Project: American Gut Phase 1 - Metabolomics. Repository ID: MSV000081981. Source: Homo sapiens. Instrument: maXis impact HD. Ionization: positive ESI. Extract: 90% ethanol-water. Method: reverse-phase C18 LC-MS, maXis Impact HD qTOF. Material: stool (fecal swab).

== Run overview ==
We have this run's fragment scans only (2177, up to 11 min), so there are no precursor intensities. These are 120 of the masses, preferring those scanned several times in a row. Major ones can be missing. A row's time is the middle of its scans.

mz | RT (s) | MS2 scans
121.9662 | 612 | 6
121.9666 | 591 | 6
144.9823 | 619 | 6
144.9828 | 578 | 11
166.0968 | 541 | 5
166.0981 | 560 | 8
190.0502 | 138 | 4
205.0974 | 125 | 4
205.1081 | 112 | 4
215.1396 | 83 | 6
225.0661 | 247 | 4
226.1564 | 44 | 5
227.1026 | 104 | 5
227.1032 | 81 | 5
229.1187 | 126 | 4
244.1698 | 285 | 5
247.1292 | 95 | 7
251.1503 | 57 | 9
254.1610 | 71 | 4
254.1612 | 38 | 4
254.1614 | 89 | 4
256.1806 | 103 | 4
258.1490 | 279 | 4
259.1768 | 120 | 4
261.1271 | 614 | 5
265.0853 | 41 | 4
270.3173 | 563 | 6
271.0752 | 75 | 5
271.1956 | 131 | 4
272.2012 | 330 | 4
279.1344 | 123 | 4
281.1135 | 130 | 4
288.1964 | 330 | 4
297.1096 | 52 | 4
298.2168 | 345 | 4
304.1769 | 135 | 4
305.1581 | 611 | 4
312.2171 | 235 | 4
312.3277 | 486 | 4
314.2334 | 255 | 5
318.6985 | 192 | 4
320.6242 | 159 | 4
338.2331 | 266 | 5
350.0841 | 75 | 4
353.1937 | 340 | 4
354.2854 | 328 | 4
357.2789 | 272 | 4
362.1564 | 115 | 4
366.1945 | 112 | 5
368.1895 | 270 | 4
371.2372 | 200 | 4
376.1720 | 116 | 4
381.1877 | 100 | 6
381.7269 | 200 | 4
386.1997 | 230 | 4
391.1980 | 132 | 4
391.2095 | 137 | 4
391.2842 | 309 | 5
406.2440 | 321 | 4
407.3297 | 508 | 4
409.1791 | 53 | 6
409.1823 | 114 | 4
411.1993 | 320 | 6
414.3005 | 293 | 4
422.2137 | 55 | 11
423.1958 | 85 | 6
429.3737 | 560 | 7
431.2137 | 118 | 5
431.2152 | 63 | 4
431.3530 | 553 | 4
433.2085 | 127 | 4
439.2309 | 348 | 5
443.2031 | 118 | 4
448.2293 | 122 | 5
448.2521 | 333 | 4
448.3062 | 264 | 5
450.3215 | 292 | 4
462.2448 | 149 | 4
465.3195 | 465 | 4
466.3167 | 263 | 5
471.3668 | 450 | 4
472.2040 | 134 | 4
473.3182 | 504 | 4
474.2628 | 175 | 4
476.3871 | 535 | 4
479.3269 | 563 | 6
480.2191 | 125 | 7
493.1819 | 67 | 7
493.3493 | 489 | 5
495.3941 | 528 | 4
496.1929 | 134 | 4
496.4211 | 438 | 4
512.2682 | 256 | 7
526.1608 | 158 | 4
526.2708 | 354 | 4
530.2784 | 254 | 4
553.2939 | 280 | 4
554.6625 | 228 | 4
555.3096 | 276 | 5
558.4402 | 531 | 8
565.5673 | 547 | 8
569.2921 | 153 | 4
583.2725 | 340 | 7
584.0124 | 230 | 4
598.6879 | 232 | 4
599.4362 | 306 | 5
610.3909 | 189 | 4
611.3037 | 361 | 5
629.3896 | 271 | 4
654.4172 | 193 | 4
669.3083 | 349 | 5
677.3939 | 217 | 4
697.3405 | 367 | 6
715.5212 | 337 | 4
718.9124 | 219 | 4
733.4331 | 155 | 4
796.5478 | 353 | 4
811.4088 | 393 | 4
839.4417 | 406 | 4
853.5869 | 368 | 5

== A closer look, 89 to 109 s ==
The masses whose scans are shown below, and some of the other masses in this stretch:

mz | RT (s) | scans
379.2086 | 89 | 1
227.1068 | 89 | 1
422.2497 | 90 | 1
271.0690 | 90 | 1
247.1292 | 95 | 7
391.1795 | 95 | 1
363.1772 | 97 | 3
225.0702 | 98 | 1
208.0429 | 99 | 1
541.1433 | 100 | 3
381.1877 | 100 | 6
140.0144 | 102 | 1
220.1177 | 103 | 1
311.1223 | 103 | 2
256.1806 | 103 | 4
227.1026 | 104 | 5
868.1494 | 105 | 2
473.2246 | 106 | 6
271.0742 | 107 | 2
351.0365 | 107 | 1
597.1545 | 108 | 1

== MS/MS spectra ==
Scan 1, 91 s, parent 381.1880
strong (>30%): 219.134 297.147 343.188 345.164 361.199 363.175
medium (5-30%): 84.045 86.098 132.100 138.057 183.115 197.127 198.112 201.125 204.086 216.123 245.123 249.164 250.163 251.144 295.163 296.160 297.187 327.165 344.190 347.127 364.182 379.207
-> Best ion formula, uncertain: C15H29N2O9+. A better scan would help confirm this.

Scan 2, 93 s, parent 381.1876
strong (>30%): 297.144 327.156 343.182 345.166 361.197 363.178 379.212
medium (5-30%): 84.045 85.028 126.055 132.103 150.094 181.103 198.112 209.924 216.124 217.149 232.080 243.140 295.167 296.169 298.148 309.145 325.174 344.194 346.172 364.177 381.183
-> C15H29N2O9+; most likely C15H28N2O9 as [M+H]+. No structure assigned. Likely class: Carboxylic acids and derivatives. A better scan would help confirm this.
Peak assignments:
- 381.183 C15H29N2O9+ precursor
- 363.178 C15H27N2O8+ (loss of H2O)
- 345.166 C15H25N2O7+ (loss of 2 H2O)
- 327.156 C15H23N2O6+ (loss of 3 H2O)
- 309.145 C15H21N2O5+
- 297.144 C14H21N2O5+
- 216.124 C10H18NO4+
- 198.112 C10H16NO3+
- 132.103 C6H14NO2+
- 126.055 C6H8NO2+
- 85.028 C4H5O2+
- 84.045 C4H6NO+

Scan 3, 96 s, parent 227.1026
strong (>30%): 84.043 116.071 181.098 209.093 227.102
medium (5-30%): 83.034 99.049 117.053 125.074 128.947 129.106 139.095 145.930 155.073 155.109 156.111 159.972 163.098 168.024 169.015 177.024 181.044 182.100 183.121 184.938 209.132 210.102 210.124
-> Tentatively Cyclo(Pro-Glu), O=C(O)CCC1NC(=O)C2CCCN2C1=O or a related isomer (C10H14N2O4, [M+H]+). Likely class: Carboxylic acids and derivatives. A better scan would help confirm this.
Peak assignments:
- 227.102 C10H15N2O4+ precursor
- 209.093 C10H13N2O3+ (loss of H2O)
- 181.098 C9H13N2O2+ (loss of CH2O2)
- 116.071 C5H10NO2+

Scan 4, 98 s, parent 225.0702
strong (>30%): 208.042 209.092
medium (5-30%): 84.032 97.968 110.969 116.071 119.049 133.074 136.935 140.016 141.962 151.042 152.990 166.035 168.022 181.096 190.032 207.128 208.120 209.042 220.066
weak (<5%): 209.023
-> Fragments with one fitting formula: 119.049 C8H7O+.

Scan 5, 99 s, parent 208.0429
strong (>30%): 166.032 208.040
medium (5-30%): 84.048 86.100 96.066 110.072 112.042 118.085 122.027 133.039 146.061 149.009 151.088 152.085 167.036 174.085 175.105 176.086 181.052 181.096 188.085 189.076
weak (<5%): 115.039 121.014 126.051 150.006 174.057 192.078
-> Losses from the precursor: C2H2O to 166.032. Fragments with one fitting formula: 133.039 C7H5N2O+.

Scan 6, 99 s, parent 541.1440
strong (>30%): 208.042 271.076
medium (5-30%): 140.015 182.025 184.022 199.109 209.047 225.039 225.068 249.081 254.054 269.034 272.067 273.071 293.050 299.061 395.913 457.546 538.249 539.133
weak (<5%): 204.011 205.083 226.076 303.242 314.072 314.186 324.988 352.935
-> Best ion formula, uncertain: C22H29N4O8S2+. A better scan would help confirm this.
Peak assignments:
- 314.186 C18H24N3O2+
- 293.050 C15H9N4OS+
- 272.067 C13H10N3O4+
- 271.076 C19H11O2+
- 249.081 C11H13N4OS+
- 225.039 C10H9O6+
- 208.042 C8H8N4OS+•
- 199.109 C9H15N2O3+

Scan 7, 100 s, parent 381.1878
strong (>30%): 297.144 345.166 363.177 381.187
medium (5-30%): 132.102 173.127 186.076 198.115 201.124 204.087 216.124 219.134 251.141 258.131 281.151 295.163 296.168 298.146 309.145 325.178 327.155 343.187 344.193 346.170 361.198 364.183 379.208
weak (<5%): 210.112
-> C15H29N2O9+; most likely C15H28N2O9 as [M+H]+. No structure assigned. Likely class: Carboxylic acids and derivatives. A better scan would help confirm this.
Peak assignments:
- 381.187 C15H29N2O9+ precursor
- 363.177 C15H27N2O8+ (loss of H2O)
- 345.166 C15H25N2O7+ (loss of 2 H2O)
- 327.155 C15H23N2O6+ (loss of 3 H2O)
- 309.145 C15H21N2O5+
- 219.134 C9H19N2O4+
- 216.124 C10H18NO4+
- 204.087 C8H14NO5+
- 201.124 C9H17N2O3+
- 186.076 C8H12NO4+
- 132.102 C6H14NO2+

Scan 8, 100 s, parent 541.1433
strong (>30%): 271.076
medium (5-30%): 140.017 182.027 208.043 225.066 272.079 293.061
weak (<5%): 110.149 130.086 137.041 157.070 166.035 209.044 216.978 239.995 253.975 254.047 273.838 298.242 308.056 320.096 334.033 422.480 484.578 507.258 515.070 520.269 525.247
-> The ion is C22H29N4O8S2+. A better scan would help confirm this.
Peak assignments:
- 208.043 C10H10NO2S+
- 182.027 C8H8NO2S+
- 140.017 C6H6NOS+

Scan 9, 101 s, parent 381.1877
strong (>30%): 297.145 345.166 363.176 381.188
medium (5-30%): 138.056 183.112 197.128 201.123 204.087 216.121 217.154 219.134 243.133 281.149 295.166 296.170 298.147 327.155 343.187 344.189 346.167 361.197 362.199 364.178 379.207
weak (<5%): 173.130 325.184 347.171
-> C15H29N2O9+; most likely C15H28N2O9 as [M+H]+. No structure assigned. Likely class: Carboxylic acids and derivatives.
Peak assignments:
- 381.188 C15H29N2O9+ precursor
- 363.176 C15H27N2O8+ (loss of H2O)
- 345.166 C15H25N2O7+ (loss of 2 H2O)
- 297.145 C14H21N2O5+
- 219.134 C9H19N2O4+
- 204.087 C8H14NO5+
- 201.123 C9H17N2O3+
- 197.128 C10H17N2O2+
- 183.112 C9H15N2O2+

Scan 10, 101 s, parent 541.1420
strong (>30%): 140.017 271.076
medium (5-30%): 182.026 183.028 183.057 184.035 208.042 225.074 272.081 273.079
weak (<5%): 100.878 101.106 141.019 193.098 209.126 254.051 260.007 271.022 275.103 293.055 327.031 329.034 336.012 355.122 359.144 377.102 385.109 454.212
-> The ion is C22H29N4O8S2+. Likely class: Carboxylic acids and derivatives.
Peak assignments:
- 208.042 C8H8N4OS+•
- 182.026 C6H6N4OS+•
- 140.017 C6H6NOS+

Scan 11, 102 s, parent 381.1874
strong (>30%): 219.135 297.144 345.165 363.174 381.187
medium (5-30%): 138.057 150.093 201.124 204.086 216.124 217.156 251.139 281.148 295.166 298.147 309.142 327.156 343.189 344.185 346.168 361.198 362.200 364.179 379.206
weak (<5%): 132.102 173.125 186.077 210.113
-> C15H29N2O9+; most likely C15H28N2O9 as [M+H]+. No structure assigned.

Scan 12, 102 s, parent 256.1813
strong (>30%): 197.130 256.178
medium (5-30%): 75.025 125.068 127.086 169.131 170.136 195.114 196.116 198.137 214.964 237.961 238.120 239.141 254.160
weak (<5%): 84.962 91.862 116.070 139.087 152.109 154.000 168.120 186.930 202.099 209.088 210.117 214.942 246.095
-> Unassigned.

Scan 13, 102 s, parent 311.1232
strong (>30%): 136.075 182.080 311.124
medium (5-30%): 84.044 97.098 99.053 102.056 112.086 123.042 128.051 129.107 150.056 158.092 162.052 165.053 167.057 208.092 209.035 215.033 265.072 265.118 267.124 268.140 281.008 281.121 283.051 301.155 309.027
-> Best ion formula, uncertain: C14H19N2O6+.

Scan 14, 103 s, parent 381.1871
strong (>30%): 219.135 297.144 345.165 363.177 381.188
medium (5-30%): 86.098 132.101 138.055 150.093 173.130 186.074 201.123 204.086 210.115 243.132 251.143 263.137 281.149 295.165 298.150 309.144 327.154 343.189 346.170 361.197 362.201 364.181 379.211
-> C15H29N2O9+; most likely C15H28N2O9 as [M+H]+. No structure assigned.

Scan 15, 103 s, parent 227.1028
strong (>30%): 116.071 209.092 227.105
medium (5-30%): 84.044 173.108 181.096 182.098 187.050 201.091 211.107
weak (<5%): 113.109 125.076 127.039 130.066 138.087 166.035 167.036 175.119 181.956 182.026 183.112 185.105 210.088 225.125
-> Losses from the precursor: H2O to 209.092. Tentative formulas, best first: C10H15N2O4+, score 0.95. If right, neutral C10H14N2O4, [M+H]+. Under C10H15N2O4+: fragments: 209.092 C10H13N2O3+, 130.066 C9H8N+, 127.039 C6H7O3+, 116.071 C5H10NO2+, 84.044 C4H6NO+. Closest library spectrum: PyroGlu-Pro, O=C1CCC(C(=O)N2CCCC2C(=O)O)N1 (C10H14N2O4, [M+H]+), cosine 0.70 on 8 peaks; too weak to name it.

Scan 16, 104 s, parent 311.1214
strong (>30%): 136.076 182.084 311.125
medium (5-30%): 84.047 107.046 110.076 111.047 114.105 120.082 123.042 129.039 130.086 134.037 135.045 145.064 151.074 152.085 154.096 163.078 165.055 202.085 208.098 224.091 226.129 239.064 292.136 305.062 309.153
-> Fragments with one fitting formula: 136.076 C8H10NO+. Commonly read as 136.076 (tyrosine immonium), though other structures fit.

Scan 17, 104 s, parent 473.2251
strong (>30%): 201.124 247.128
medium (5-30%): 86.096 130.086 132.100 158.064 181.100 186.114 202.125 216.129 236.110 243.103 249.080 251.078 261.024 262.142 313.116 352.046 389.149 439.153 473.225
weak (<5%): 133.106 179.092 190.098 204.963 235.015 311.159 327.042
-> Fragments with one fitting formula: 130.086 C6H12NO2+, 86.096 C5H12N+. Commonly read as 86.096 (leucine or isoleucine immonium), though other structures fit.

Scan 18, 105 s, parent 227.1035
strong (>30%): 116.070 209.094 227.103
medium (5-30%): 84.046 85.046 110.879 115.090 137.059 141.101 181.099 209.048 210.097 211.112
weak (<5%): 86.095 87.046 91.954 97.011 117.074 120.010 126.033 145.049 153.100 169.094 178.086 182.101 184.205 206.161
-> Best ion formula, uncertain: C10H15N2O4+. A better scan would help confirm this.

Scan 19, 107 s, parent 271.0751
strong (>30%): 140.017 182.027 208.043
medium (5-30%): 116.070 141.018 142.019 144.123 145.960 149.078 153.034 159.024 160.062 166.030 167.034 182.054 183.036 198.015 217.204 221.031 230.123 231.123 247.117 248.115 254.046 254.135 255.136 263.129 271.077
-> C11H15N2O4S+; most likely C11H14N2O4S as [M+H]+. No structure assigned.
Chance of each structure for C11H14N2O4S [M+H]+:
- 3-(Cystein-S-yl)paracetamol, CC(=O)Nc1ccc(O)c(SCC(N)C(=O)O)c1: 28%
- CC(=O)Nc1ccc(SCC(N)C(=O)O)cc1O (in silico): 8%
- other: 64%
Peak assignments:
- 271.077 C11H15N2O4S+ precursor
- 208.043 C10H10NO2S+ (loss of CH5NO2)
- 182.027 C8H8NO2S+ (loss of C3H7NO2)
- 153.034 C3H9N2O3S+
- 140.017 C6H6NOS+
- 116.070 C5H10NO2+

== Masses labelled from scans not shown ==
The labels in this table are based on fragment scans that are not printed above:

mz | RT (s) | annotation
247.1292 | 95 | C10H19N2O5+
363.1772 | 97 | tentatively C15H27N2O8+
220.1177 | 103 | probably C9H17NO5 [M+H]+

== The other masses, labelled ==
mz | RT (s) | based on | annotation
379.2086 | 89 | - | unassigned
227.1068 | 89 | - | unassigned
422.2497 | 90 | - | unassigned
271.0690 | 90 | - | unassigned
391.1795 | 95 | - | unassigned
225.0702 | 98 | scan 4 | unassigned
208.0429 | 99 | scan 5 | unassigned
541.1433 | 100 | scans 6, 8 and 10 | tentatively C22H29N4O8S2+
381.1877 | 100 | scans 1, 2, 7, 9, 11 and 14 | probably C15H28N2O9 [M+H]+
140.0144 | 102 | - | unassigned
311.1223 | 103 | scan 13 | tentatively C14H19N2O6+
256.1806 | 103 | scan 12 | unassigned
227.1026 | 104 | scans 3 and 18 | tentatively Cyclo(Pro-Glu) or an isomer, C10H14N2O4 [M+H]+
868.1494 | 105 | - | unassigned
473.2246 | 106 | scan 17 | unassigned
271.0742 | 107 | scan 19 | probably C11H14N2O4S [M+H]+
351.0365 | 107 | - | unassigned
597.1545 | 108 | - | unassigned